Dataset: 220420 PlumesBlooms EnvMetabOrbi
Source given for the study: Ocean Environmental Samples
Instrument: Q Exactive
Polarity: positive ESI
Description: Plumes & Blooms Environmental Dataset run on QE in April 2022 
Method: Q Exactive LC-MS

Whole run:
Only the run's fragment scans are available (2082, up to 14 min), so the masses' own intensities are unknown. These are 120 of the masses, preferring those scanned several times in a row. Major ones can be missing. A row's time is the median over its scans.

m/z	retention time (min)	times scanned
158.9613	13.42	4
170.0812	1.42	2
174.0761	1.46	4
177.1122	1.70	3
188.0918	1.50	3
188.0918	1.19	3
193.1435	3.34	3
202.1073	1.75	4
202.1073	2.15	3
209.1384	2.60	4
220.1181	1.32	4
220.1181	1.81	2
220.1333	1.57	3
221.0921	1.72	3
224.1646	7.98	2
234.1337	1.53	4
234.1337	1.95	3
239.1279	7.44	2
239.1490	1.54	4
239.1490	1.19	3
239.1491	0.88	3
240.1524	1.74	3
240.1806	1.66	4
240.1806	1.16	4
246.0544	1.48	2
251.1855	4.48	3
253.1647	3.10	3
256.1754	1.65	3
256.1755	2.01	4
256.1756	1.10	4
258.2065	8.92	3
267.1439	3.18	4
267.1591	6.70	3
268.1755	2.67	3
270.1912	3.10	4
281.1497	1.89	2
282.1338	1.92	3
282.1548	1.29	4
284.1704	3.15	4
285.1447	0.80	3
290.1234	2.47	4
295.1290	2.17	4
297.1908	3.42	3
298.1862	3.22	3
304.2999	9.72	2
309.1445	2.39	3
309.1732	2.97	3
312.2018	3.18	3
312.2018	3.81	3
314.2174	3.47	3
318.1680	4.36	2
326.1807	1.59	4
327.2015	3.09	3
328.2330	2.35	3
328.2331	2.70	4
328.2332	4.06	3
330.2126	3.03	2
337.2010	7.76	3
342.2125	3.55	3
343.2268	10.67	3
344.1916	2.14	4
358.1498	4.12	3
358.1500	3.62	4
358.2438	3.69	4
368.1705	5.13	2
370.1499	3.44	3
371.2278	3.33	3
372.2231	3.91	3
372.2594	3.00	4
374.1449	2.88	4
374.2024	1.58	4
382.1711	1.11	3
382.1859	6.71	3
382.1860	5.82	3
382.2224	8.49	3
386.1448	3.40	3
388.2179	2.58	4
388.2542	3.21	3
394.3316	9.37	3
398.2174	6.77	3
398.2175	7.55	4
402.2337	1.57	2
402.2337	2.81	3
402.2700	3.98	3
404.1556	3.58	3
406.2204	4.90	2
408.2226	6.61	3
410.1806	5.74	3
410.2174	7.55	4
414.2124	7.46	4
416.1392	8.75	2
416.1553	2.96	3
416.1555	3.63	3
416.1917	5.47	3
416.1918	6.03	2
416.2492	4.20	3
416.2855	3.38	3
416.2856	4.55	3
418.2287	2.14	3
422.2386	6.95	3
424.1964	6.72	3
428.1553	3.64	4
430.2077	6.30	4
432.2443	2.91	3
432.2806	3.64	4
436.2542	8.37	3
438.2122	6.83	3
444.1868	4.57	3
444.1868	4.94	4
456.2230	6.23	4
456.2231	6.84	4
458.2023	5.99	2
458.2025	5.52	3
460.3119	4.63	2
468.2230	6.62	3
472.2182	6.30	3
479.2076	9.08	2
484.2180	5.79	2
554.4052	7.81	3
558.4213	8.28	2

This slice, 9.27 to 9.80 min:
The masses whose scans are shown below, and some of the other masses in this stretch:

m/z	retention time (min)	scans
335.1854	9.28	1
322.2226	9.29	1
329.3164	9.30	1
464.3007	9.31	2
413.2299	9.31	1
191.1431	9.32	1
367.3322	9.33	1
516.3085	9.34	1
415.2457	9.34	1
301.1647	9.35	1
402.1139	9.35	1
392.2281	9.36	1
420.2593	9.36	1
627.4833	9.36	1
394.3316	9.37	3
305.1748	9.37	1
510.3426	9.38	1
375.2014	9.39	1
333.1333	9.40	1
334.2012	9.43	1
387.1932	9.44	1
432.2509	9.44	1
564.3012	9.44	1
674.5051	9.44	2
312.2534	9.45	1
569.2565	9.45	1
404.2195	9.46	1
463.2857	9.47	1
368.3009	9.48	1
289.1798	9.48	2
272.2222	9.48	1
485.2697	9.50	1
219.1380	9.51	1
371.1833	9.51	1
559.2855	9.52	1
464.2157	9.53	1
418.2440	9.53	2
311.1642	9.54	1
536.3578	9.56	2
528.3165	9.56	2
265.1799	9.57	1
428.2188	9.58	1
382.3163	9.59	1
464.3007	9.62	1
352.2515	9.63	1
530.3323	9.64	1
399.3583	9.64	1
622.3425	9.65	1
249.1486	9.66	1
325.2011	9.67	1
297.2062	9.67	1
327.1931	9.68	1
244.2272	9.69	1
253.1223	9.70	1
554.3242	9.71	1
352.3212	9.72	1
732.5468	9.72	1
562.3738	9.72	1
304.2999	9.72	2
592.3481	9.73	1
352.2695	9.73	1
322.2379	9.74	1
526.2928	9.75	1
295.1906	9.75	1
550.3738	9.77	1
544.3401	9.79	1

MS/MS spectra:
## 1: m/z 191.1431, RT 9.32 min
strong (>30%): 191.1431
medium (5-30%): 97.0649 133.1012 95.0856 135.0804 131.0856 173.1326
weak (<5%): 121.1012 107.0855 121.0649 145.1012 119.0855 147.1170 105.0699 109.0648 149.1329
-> The ion is C13H19O+.
Peaks:
- 191.1431 precursor
- 173.1326 C13H17+ (loss of H2O)
- 149.1329 C11H17+ (loss of C2H2O)
- 147.1170 C11H15+ (loss of C2H4O)
- 145.1012 C11H13+ (loss of C2H6O)
- 135.0804 C9H11O+ (loss of C4H8)
- 133.1012 C10H13+ (loss of C3H6O)
- 131.0856 C10H11+ (loss of C3H8O)
- 121.1012 C9H13+ (loss of C4H6O)
- 121.0649 C8H9O+ (loss of C5H10)
- 119.0855 C9H11+ (loss of C4H8O)
- 109.0648 C7H9O+ (loss of C6H10)
- 107.0855 C8H11+ (loss of C5H8O)
- 105.0699 C8H9+ (loss of C5H10O)
- 97.0649 C6H9O+ (loss of C7H10)
- 95.0856 C7H11+ (loss of C6H8O)

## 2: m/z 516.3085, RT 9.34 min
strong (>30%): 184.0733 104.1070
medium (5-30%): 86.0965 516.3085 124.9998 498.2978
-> lysophosphatidylcholine; LPC 18:4; C26H46NO7P; [M+H]+.
Peaks:
- 516.3085 precursor
- 498.2978 C26H45NO6P+ (loss of H2O)
- 184.0733 C5H15NO4P+
- 124.9998 C2H6O4P+
- 104.1070 C5H14NO+
- 86.0965 C5H12N+

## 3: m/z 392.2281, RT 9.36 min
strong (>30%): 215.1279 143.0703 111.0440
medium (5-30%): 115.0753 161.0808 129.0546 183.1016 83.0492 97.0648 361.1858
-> C18H34NO8+; most likely C18H30O8 as [M+NH4]+. No structure assigned.
Peaks:
- 361.1858 C17H29O8+ (loss of CH5N)
- 215.1279 C11H19O4+ (loss of C7H15NO4)
- 183.1016 C10H15O3+
- 161.0808 C7H13O4+
- 143.0703 C7H11O3+
- 129.0546 C6H9O3+
- 115.0753 C6H11O2+
- 111.0440 C6H7O2+
- 97.0648 C6H9O+
- 83.0492 C5H7O+
Candidates for C18H30O8 [M+NH4]+, with the chance of each:
- COC(=O)CCCCC(=O)OCCCCOC(=O)CCCCC(=O)OC: 0.31
- something else: 0.69

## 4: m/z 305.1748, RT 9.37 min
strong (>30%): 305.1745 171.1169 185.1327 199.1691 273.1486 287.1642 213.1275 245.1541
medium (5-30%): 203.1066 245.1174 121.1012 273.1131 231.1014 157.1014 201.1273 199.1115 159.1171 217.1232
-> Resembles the [M+H]+ spectrum of parthenolide (C=C1C(=O)OC2C1CCC(C)=CCCC1(C)OC21, m/z 249.1485); the precursor differs by +C3H4O. Formula C18H24O4, [M+H]+. Treat the relationship as a lead only.
Peaks:
- 305.1745 precursor
- 287.1642 C18H23O3+ (loss of H2O)
- 245.1541 C16H21O2+ (loss of C2H4O2)
- 245.1174 C15H17O3+ (loss of C3H8O)
- 231.1014 C14H15O3+ (loss of C4H10O)
- 217.1232 C14H17O2+ (loss of C4H8O2)
- 213.1275 C15H17O+ (loss of C3H8O3)
- 203.1066 C13H15O2+ (loss of C5H10O2)
- 201.1273 C14H17O+ (loss of C4H8O3)
- 199.1115 C14H15O+ (loss of C4H10O3)
- 185.1327 C14H17+ (loss of C4H8O4)
- 171.1169 C13H15+ (loss of C5H10O4)
- 159.1171 C12H15+ (loss of C6H10O4)
- 157.1014 C12H13+ (loss of C6H12O4)
- 121.1012 C9H13+ (loss of C9H12O4)

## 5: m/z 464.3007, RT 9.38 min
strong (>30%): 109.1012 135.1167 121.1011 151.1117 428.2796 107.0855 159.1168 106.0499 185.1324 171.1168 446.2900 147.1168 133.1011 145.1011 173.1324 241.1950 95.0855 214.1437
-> The ion is C26H42NO6+.
Peaks:
- 446.2900 C26H40NO5+ (loss of H2O)
- 428.2796 C26H38NO4+ (loss of 2 H2O)
- 241.1950 C18H25+
- 214.1437 C11H20NO3+
- 185.1324 C14H17+
- 173.1324 C13H17+
- 171.1168 C13H15+
- 159.1168 C12H15+
- 151.1117 C10H15O+
- 147.1168 C11H15+
- 145.1011 C11H13+
- 135.1167 C10H15+
- 133.1011 C10H13+
- 121.1011 C9H13+
- 109.1012 C8H13+
- 107.0855 C8H11+
- 106.0499 C3H8NO3+
- 95.0855 C7H11+

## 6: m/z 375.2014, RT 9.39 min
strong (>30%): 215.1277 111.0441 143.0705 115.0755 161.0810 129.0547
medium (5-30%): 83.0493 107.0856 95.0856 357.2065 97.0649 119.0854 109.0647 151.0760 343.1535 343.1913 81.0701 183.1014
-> Appears at about the same time as scan 3, and the two masses fit one molecule, C18H30O8, as [M+NH4]+ there and [M+H]+ here. So this ion is probably C18H31O8+.
Peaks:
- 215.1277 C11H19O4+ (loss of C7H12O4)
- 183.1014 C10H15O3+ (loss of C8H16O5)
- 161.0810 C7H13O4+
- 151.0760 C9H11O2+
- 143.0705 C7H11O3+
- 129.0547 C6H9O3+
- 119.0854 C9H11+
- 115.0755 C6H11O2+
- 111.0441 C6H7O2+
- 109.0647 C7H9O+
- 107.0856 C8H11+
- 97.0649 C6H9O+
- 95.0856 C7H11+
- 83.0493 C5H7O+
- 81.0701 C6H9+

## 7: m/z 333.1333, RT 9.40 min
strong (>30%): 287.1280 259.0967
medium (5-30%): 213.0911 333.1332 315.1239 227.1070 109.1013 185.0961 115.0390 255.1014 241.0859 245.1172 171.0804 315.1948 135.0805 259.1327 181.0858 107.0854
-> C18H21O6+; most likely C18H20O6 as [M+H]+. No structure assigned.
Peaks:
- 333.1332 precursor
- 287.1280 C17H19O4+ (loss of CH2O2)
- 259.1327 C16H19O3+ (loss of C2H2O3)
- 259.0967 C15H15O4+ (loss of C3H6O2)
- 255.1014 C16H15O3+ (loss of C2H6O3)
- 245.1172 C15H17O3+ (loss of C3H4O3)
- 241.0859 C15H13O3+ (loss of C3H8O3)
- 227.1070 C15H15O2+ (loss of C3H6O4)
- 213.0911 C14H13O2+ (loss of C4H8O4)
- 185.0961 C13H13O+ (loss of C5H8O5)
- 181.0858 C10H13O3+ (loss of C8H8O3)
- 171.0804 C12H11O+ (loss of C6H10O5)
- 135.0805 C9H11O+ (loss of C9H10O5)
- 115.0390 C5H7O3+
- 109.1013 C8H13+
- 107.0854 C8H11+

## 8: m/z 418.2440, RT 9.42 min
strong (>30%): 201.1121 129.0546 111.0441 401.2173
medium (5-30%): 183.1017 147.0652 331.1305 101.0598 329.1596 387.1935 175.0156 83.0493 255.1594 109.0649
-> The ion is C20H36NO8+.
Peaks:
- 401.2173 C20H33O8+ (loss of NH3)
- 329.1596 C16H25O7+ (loss of C4H11NO)
- 255.1594 C14H23O4+ (loss of C6H13NO4)
- 201.1121 C10H17O4+
- 183.1017 C10H15O3+
- 147.0652 C6H11O4+
- 129.0546 C6H9O3+
- 111.0441 C6H7O2+
- 109.0649 C7H9O+
- 101.0598 C5H9O2+
- 83.0493 C5H7O+

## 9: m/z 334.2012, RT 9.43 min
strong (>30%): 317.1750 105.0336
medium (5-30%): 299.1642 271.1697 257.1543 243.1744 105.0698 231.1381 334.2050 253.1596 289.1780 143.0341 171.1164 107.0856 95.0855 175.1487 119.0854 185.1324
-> C19H28NO4+; most likely C19H24O4 as [M+NH4]+. No structure assigned.
Peaks:
- 334.2050 precursor
- 317.1750 C19H25O4+ (loss of NH3)
- 299.1642 C19H23O3+ (loss of H2O + NH3)
- 271.1697 C18H23O2+ (loss of CH5NO2)
- 257.1543 C17H21O2+ (loss of C2H7NO2)
- 253.1596 C18H21O+
- 243.1744 C17H23O+ (loss of C2H5NO3)
- 231.1381 C15H19O2+ (loss of C4H9NO2)
- 185.1324 C14H17+ (loss of C5H11NO4)
- 175.1487 C13H19+ (loss of C6H9NO4)
- 171.1164 C13H15+ (loss of C6H13NO4)
- 143.0341 C6H7O4+ (loss of C13H21N)
- 119.0854 C9H11+
- 107.0856 C8H11+
- 105.0698 C8H9+
- 105.0336 C7H5O+
- 95.0855 C7H11+

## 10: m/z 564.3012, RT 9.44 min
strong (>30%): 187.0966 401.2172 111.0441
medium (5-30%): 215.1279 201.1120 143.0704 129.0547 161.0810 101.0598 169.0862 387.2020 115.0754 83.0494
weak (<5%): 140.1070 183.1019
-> C26H46NO12+; most likely C26H42O12 as [M+NH4]+. No structure assigned.
Peaks:
- 401.2172 C20H33O8+ (loss of C6H13NO4)
- 387.2020 C19H31O8+ (loss of C7H15NO4)
- 215.1279 C11H19O4+
- 201.1120 C10H17O4+
- 187.0966 C9H15O4+
- 183.1019 C10H15O3+
- 169.0862 C9H13O3+
- 161.0810 C7H13O4+
- 143.0704 C7H11O3+
- 129.0547 C6H9O3+
- 115.0754 C6H11O2+
- 111.0441 C6H7O2+
- 101.0598 C5H9O2+
- 83.0494 C5H7O+

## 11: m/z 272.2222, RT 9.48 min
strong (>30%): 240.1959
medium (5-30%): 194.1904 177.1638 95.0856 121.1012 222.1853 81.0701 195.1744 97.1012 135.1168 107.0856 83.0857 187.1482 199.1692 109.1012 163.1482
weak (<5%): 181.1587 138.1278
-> The ion is C15H30NO3+.
Peaks:
- 240.1959 C14H26NO2+ (loss of CH4O)
- 222.1853 C14H24NO+
- 199.1692 C12H23O2+ (loss of C3H7NO)
- 195.1744 C13H23O+ (loss of C2H7NO2)
- 194.1904 C13H24N+ (loss of C2H6O3)
- 187.1482 C14H19+
- 181.1587 C12H21O+ (loss of C3H9NO2)
- 177.1638 C13H21+
- 163.1482 C12H19+
- 138.1278 C9H16N+ (loss of C6H14O3)
- 135.1168 C10H15+
- 121.1012 C9H13+
- 109.1012 C8H13+ (loss of C7H17NO3)
- 107.0856 C8H11+
- 97.1012 C7H13+ (loss of C8H17NO3)
- 95.0856 C7H11+ (loss of C8H19NO3)
- 83.0857 C6H11+ (loss of C9H19NO3)
- 81.0701 C6H9+ (loss of C9H21NO3)

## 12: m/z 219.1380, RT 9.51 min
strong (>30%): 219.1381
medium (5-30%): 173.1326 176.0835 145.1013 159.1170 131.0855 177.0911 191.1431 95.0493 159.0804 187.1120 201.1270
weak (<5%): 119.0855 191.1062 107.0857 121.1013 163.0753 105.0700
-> The ion is C14H19O2+.
Peaks:
- 219.1381 precursor
- 201.1270 C14H17O+ (loss of H2O)
- 191.1431 C13H19O+ (loss of CO)
- 191.1062 C12H15O2+ (loss of C2H4)
- 187.1120 C13H15O+ (loss of CH4O)
- 177.0911 C11H13O2+ (loss of C3H6)
- 176.0835 C11H12O2+•
- 173.1326 C13H17+ (loss of CH2O2)
- 163.0753 C10H11O2+ (loss of C4H8)
- 159.1170 C12H15+ (loss of C2H4O2)
- 159.0804 C11H11O+ (loss of C3H8O)
- 145.1013 C11H13+ (loss of C3H6O2)
- 131.0855 C10H11+ (loss of C4H8O2)
- 121.1013 C9H13+ (loss of C5H6O2)
- 119.0855 C9H11+ (loss of C5H8O2)
- 107.0857 C8H11+ (loss of C6H8O2)
- 105.0700 C8H9+ (loss of C6H10O2)
- 95.0493 C6H7O+ (loss of C8H12O)

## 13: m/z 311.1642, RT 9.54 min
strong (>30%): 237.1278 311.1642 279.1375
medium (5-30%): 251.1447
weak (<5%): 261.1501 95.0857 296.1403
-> The ion is C20H23O3+.
Peaks:
- 311.1642 precursor
- 279.1375 C19H19O2+ (loss of CH4O)
- 237.1278 C17H17O+ (loss of C3H6O2)
- 95.0857 C7H11+

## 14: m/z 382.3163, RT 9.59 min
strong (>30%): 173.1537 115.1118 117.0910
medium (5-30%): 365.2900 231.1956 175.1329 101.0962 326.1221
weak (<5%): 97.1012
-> C19H44NO6+; most likely C19H40O6 as [M+NH4]+. No structure assigned. Class: Organooxygen compounds.
Peaks:
- 365.2900 C19H41O6+ (loss of NH3)
- 175.1329 C9H19O3+
- 173.1537 C10H21O2+
- 117.0910 C6H13O2+
- 115.1118 C7H15O+
- 101.0962 C6H13O+
- 97.1012 C7H13+
Candidates for C19H40O6 [M+NH4]+, with the chance of each:
- 5,8,11,14-tetramethyl-4,7,10,13,16-pentaoxaicosan-2-ol, CCCCOCC(C)OCC(C)OCC(C)OCC(C)OCC(C)O: 0.47
- CCCCOC(C)COC(C)COC(C)COC(C)COC(C)CO: 0.11
- CC(C)COC(C)COC(C)COC(C)COC(C)COC(C)CO: 0.09
- something else: 0.33

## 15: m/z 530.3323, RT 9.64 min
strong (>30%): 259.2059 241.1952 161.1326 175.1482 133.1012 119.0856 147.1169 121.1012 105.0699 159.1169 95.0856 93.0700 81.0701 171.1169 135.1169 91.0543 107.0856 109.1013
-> C27H48NO9+; most likely C27H44O9 as [M+NH4]+. No structure assigned.
Peaks:
- 259.2059 C18H27O+
- 241.1952 C18H25+
- 175.1482 C13H19+
- 171.1169 C13H15+
- 161.1326 C12H17+
- 159.1169 C12H15+
- 147.1169 C11H15+
- 135.1169 C10H15+
- 133.1012 C10H13+
- 121.1012 C9H13+
- 119.0856 C9H11+
- 109.1013 C8H13+
- 107.0856 C8H11+
- 105.0699 C8H9+
- 95.0856 C7H11+
- 93.0700 C7H9+
- 91.0543 C7H7+
- 81.0701 C6H9+

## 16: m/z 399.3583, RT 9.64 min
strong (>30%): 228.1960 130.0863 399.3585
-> C23H47N2O3+; most likely C23H46N2O3 as [M+H]+. No structure assigned. Class: Carboxylic acids and derivatives.
Peaks:
- 399.3585 precursor
- 228.1960 C13H26NO2+ (loss of C10H21NO)
- 130.0863 C6H12NO2+

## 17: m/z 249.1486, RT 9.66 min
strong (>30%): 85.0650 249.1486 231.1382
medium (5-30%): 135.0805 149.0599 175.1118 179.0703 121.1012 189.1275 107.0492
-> C15H21O3+; most likely C15H20O3 as [M+H]+. No structure assigned.
Peaks:
- 249.1486 precursor
- 231.1382 C15H19O2+ (loss of H2O)
- 189.1275 C13H17O+ (loss of C2H4O2)
- 179.0703 C10H11O3+ (loss of C5H10)
- 175.1118 C12H15O+ (loss of C3H6O2)
- 149.0599 C9H9O2+ (loss of C6H12O)
- 135.0805 C9H11O+ (loss of C6H10O2)
- 121.1012 C9H13+ (loss of C6H8O3)
- 107.0492 C7H7O+ (loss of C8H14O2)
- 85.0650 C5H9O+ (loss of C10H12O2)

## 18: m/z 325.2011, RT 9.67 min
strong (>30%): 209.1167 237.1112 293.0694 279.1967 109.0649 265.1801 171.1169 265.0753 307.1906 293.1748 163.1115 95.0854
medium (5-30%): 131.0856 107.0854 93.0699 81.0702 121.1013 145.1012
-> The ion is C18H29O5+.
Peaks:
- 307.1906 C18H27O4+ (loss of H2O)
- 293.1748 C17H25O4+ (loss of CH4O)
- 265.1801 C16H25O3+ (loss of C2H4O2)
- 209.1167 C12H17O3+ (loss of C6H12O2)
- 171.1169 C13H15+
- 163.1115 C11H15O+ (loss of C7H14O4)
- 145.1012 C11H13+ (loss of C7H16O5)
- 131.0856 C10H11+ (loss of C8H18O5)
- 121.1013 C9H13+
- 109.0649 C7H9O+
- 107.0854 C8H11+
- 95.0854 C7H11+
- 93.0699 C7H9+
- 81.0702 C6H9+
Candidates for C18H28O5 [M+H]+, with the chance of each:
- C=C(C)OC1OC2OC3(C)CCC4C(C)CCC(C1C)C24OO3: 0.08
- CC(=O)CC1OC2OC3(C)CCC4C(C)CCC(C1C)C24OO3: 0.06
- CC(C)C1C(=O)OC2OC3(C)CCC4C(C)CCC1(C)C24OO3: 0.06
- CC1CCC2C(C)C(CCC=O)OC3OC4(C)CCC1C32OO4: 0.05
- CC(C)CC1C(=O)OC2OC3(C)CCC4C(C)CCC1C24OO3: 0.03
- something else: 0.72

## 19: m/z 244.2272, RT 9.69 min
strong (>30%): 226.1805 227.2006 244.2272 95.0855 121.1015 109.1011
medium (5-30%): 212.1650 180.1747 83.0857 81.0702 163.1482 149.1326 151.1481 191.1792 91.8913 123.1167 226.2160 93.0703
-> The ion is C14H30NO2+. Class: Organonitrogen compounds.
Peaks:
- 244.2272 precursor
- 227.2006 C14H27O2+ (loss of NH3)
- 226.2160 C14H28NO+ (loss of H2O)
- 191.1792 C14H23+ (loss of 2 H2O + NH3)
- 180.1747 C12H22N+
- 163.1482 C12H19+
- 151.1481 C11H19+
- 149.1326 C11H17+
- 123.1167 C9H15+
- 121.1015 C9H13+
- 109.1011 C8H13+
- 95.0855 C7H11+
- 93.0703 C7H9+
- 83.0857 C6H11+ (loss of C8H19NO2)
- 81.0702 C6H9+

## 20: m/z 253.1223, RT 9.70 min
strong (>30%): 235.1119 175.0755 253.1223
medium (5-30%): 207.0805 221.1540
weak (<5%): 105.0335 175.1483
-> C17H17O2+; most likely C17H16O2 as [M+H]+. No structure assigned.
Peaks:
- 253.1223 precursor
- 235.1119 C17H15O+ (loss of H2O)
- 207.0805 C15H11O+ (loss of C2H6O)
- 175.0755 C11H11O2+ (loss of C6H6)
- 105.0335 C7H5O+ (loss of C10H12O)

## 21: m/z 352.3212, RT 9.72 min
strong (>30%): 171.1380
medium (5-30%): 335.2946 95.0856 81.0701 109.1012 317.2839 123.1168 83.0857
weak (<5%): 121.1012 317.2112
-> The ion is C22H42NO2+.
Peaks:
- 335.2946 C22H39O2+ (loss of NH3)
- 317.2839 C22H37O+ (loss of H2O + NH3)
- 171.1380 C10H19O2+ (loss of C12H23N)
- 123.1168 C9H15+
- 121.1012 C9H13+
- 109.1012 C8H13+
- 95.0856 C7H11+
- 83.0857 C6H11+
- 81.0701 C6H9+

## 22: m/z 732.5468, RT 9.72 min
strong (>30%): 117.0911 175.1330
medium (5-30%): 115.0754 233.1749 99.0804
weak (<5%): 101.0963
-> [M+NH4]+ of C36H74O13, probably PPG (12), CC(O)COC(C)COC(C)COC(C)COC(C)COC(C)COC(C)COC(C)COC(C)COC(C)COC(C)COC(C)CO. Class: Organooxygen compounds.
Peaks:
- 233.1749 C12H25O4+
- 175.1330 C9H19O3+
- 117.0911 C6H13O2+
- 115.0754 C6H11O2+
- 101.0963 C6H13O+
- 99.0804 C6H11O+
Candidates for C36H74O13 [M+NH4]+, with the chance of each:
- PPG (12), CC(O)COC(C)COC(C)COC(C)COC(C)COC(C)COC(C)COC(C)COC(C)COC(C)COC(C)COC(C)CO: 0.89
- something else: 0.11

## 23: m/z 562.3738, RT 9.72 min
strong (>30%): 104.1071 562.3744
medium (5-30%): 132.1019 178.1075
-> Tentatively LDGCC 22:6, CCC=CCC=CCC=CCC=CCC=CCC=CCCC(=O)OCC(O)COC(OCC[N+](C)(C)C)C(=O)[O-] or a related isomer (C32H51NO7, [M+H]+).
Peaks:
- 562.3744 precursor
- 178.1075 C7H16NO4+
- 132.1019 C6H14NO2+
- 104.1071 C5H14NO+

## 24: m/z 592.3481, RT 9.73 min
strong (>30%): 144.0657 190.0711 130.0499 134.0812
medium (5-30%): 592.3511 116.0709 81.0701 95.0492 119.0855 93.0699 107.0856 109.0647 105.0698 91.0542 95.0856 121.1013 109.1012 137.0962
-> Tentative composition C32H50NO9+. A better scan would help confirm this.
Peaks:
- 592.3511 precursor
- 190.0711 C7H12NO5+
- 144.0657 C6H10NO3+
- 137.0962 C9H13O+
- 134.0812 C5H12NO3+
- 130.0499 C5H8NO3+
- 121.1013 C9H13+
- 119.0855 C9H11+
- 116.0709 C5H10NO2+
- 109.1012 C8H13+
- 109.0647 C7H9O+
- 107.0856 C8H11+
- 105.0698 C8H9+
- 95.0856 C7H11+
- 95.0492 C6H7O+
- 93.0699 C7H9+
- 91.0542 C7H7+
- 81.0701 C6H9+

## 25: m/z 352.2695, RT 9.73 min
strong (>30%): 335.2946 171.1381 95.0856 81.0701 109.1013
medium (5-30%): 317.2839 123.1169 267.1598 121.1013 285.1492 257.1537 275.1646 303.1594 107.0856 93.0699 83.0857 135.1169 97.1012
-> Tentative composition C17H38NO6+.
Peaks:
- 171.1381 C10H19O2+
- 135.1169 C10H15+
- 123.1169 C9H15+
- 121.1013 C9H13+
- 109.1013 C8H13+
- 107.0856 C8H11+
- 97.1012 C7H13+
- 95.0856 C7H11+
- 93.0699 C7H9+
- 83.0857 C6H11+
- 81.0701 C6H9+

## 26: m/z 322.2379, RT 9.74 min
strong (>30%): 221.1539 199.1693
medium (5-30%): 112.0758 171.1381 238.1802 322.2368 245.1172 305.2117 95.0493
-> Tentative composition C19H32NO3+.
Peaks:
- 322.2368 precursor
- 305.2117 C19H29O3+ (loss of NH3)
- 238.1802 C14H24NO2+ (loss of C5H8O)
- 221.1539 C14H21O2+ (loss of C5H11NO)
- 199.1693 C12H23O2+ (loss of C7H9NO)
- 171.1381 C10H19O2+ (loss of C9H13NO)
- 95.0493 C6H7O+

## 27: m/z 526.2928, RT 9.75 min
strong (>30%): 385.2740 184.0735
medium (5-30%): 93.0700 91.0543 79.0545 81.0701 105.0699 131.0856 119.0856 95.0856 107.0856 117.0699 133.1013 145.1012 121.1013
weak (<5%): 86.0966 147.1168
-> The ion is C27H45NO7P+. Class: Glycerophospholipids.
Peaks:
- 385.2740 C25H37O3+ (loss of C2H8NO4P)
- 184.0735 C5H15NO4P+
- 147.1168 C11H15+
- 145.1012 C11H13+
- 133.1013 C10H13+
- 131.0856 C10H11+
- 121.1013 C9H13+
- 119.0856 C9H11+
- 117.0699 C9H9+
- 107.0856 C8H11+
- 105.0699 C8H9+
- 95.0856 C7H11+
- 93.0700 C7H9+
- 91.0543 C7H7+
- 86.0966 C5H12N+
- 81.0701 C6H9+
- 79.0545 C6H7+

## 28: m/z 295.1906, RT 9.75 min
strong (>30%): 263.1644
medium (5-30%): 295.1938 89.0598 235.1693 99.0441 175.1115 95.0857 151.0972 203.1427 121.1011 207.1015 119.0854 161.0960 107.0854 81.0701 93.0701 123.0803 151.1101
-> C17H27O4+; most likely C17H26O4 as [M+H]+. No structure assigned.
Peaks:
- 295.1938 precursor
- 263.1644 C16H23O3+ (loss of CH4O)
- 235.1693 C15H23O2+ (loss of C2H4O2)
- 207.1015 C12H15O3+ (loss of C5H12O)
- 203.1427 C14H19O+ (loss of C3H8O3)
- 175.1115 C12H15O+ (loss of C5H12O3)
- 161.0960 C11H13O+ (loss of C6H14O3)
- 151.0972 C6H15O4+ (loss of C11H12)
- 123.0803 C8H11O+ (loss of C9H16O3)
- 121.1011 C9H13+ (loss of C8H14O4)
- 119.0854 C9H11+ (loss of C8H16O4)
- 107.0854 C8H11+ (loss of C9H16O4)
- 99.0441 C5H7O2+ (loss of C12H20O2)
- 95.0857 C7H11+
- 93.0701 C7H9+
- 81.0701 C6H9+

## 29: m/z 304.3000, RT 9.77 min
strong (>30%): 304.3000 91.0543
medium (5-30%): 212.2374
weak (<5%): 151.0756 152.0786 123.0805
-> [M]+ of C21H38N: Benzododecinium, CCCCCCCCCCCC[N+](C)(C)Cc1ccccc1, or an isomer much like it.
Peaks:
- 304.3000 precursor
- 212.2374 C14H30N+ (loss of C7H8)
- 91.0543 C7H7+

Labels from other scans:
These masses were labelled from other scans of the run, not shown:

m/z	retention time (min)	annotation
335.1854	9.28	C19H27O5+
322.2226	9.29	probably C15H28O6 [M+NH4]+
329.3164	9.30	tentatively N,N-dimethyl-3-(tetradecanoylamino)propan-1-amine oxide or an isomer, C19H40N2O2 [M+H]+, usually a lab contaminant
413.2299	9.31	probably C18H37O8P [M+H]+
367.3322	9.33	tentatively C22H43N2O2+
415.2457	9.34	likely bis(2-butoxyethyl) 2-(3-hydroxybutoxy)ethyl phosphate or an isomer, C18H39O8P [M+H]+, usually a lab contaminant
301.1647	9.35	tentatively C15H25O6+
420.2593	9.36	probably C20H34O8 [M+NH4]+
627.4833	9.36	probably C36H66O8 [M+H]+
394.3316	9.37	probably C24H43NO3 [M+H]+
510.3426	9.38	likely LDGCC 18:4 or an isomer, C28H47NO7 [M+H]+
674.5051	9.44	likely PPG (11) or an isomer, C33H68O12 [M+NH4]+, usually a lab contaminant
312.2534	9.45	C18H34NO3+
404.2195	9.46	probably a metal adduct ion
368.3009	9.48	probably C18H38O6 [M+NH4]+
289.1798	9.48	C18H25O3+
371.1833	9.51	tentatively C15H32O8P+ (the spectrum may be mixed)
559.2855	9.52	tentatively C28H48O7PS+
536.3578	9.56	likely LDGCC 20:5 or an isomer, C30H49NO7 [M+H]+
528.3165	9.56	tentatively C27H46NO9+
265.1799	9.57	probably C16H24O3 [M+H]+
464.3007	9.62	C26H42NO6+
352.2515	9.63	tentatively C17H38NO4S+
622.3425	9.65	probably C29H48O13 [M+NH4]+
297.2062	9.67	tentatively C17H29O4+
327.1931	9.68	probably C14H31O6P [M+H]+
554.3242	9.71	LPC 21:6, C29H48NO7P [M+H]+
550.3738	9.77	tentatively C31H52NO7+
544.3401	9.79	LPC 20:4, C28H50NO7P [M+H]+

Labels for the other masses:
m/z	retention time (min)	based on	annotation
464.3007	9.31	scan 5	C26H42NO6+
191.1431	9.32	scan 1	C13H19O+
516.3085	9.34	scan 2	LPC 18:4, C26H46NO7P [M+H]+
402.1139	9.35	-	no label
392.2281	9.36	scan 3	probably C18H30O8 [M+NH4]+
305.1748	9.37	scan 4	probably C18H24O4 [M+H]+
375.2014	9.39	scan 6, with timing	probably [M+H]+ of the molecule that gives 392.2281 (C18H30O8)
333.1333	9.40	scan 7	probably C18H20O6 [M+H]+
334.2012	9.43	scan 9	probably C19H24O4 [M+NH4]+
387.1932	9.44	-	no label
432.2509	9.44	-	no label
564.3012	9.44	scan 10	probably C26H42O12 [M+NH4]+
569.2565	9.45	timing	probably [M+Na]+ of the molecule that gives 564.3012 (C26H42O12)
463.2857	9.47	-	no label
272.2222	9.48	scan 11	C15H30NO3+
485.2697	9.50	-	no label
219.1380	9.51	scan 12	C14H19O2+
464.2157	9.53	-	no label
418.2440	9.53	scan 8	C20H36NO8+
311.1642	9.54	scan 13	C20H23O3+
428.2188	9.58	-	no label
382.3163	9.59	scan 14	probably C19H40O6 [M+NH4]+
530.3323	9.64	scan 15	probably C27H44O9 [M+NH4]+
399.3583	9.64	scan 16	probably C23H46N2O3 [M+H]+
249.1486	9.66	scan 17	probably C15H20O3 [M+H]+
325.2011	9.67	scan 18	C18H29O5+
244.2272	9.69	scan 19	C14H30NO2+
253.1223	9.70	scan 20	probably C17H16O2 [M+H]+
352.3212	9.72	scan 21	C22H42NO2+
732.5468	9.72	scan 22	likely PPG (12), C36H74O13 [M+NH4]+, usually a lab contaminant
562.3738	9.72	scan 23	tentatively LDGCC 22:6 or an isomer, C32H51NO7 [M+H]+
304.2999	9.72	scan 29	Benzododecinium or an isomer, C21H38N [M]+, usually a lab contaminant
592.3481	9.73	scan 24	tentatively C32H50NO9+
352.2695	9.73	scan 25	tentatively C17H38NO6+
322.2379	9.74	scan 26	tentatively C19H32NO3+
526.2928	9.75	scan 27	C27H45NO7P+
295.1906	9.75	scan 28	probably C17H26O4 [M+H]+

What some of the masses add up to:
- At 9.36 min, 2 masses probably come from one molecule, C18H30O8: 392.2281 [M+NH4]+ and 375.2014 [M+H]+.
- At 9.44 min, 2 masses probably come from one molecule, C26H42O12: 564.3012 [M+NH4]+ and 569.2565 [M+Na]+.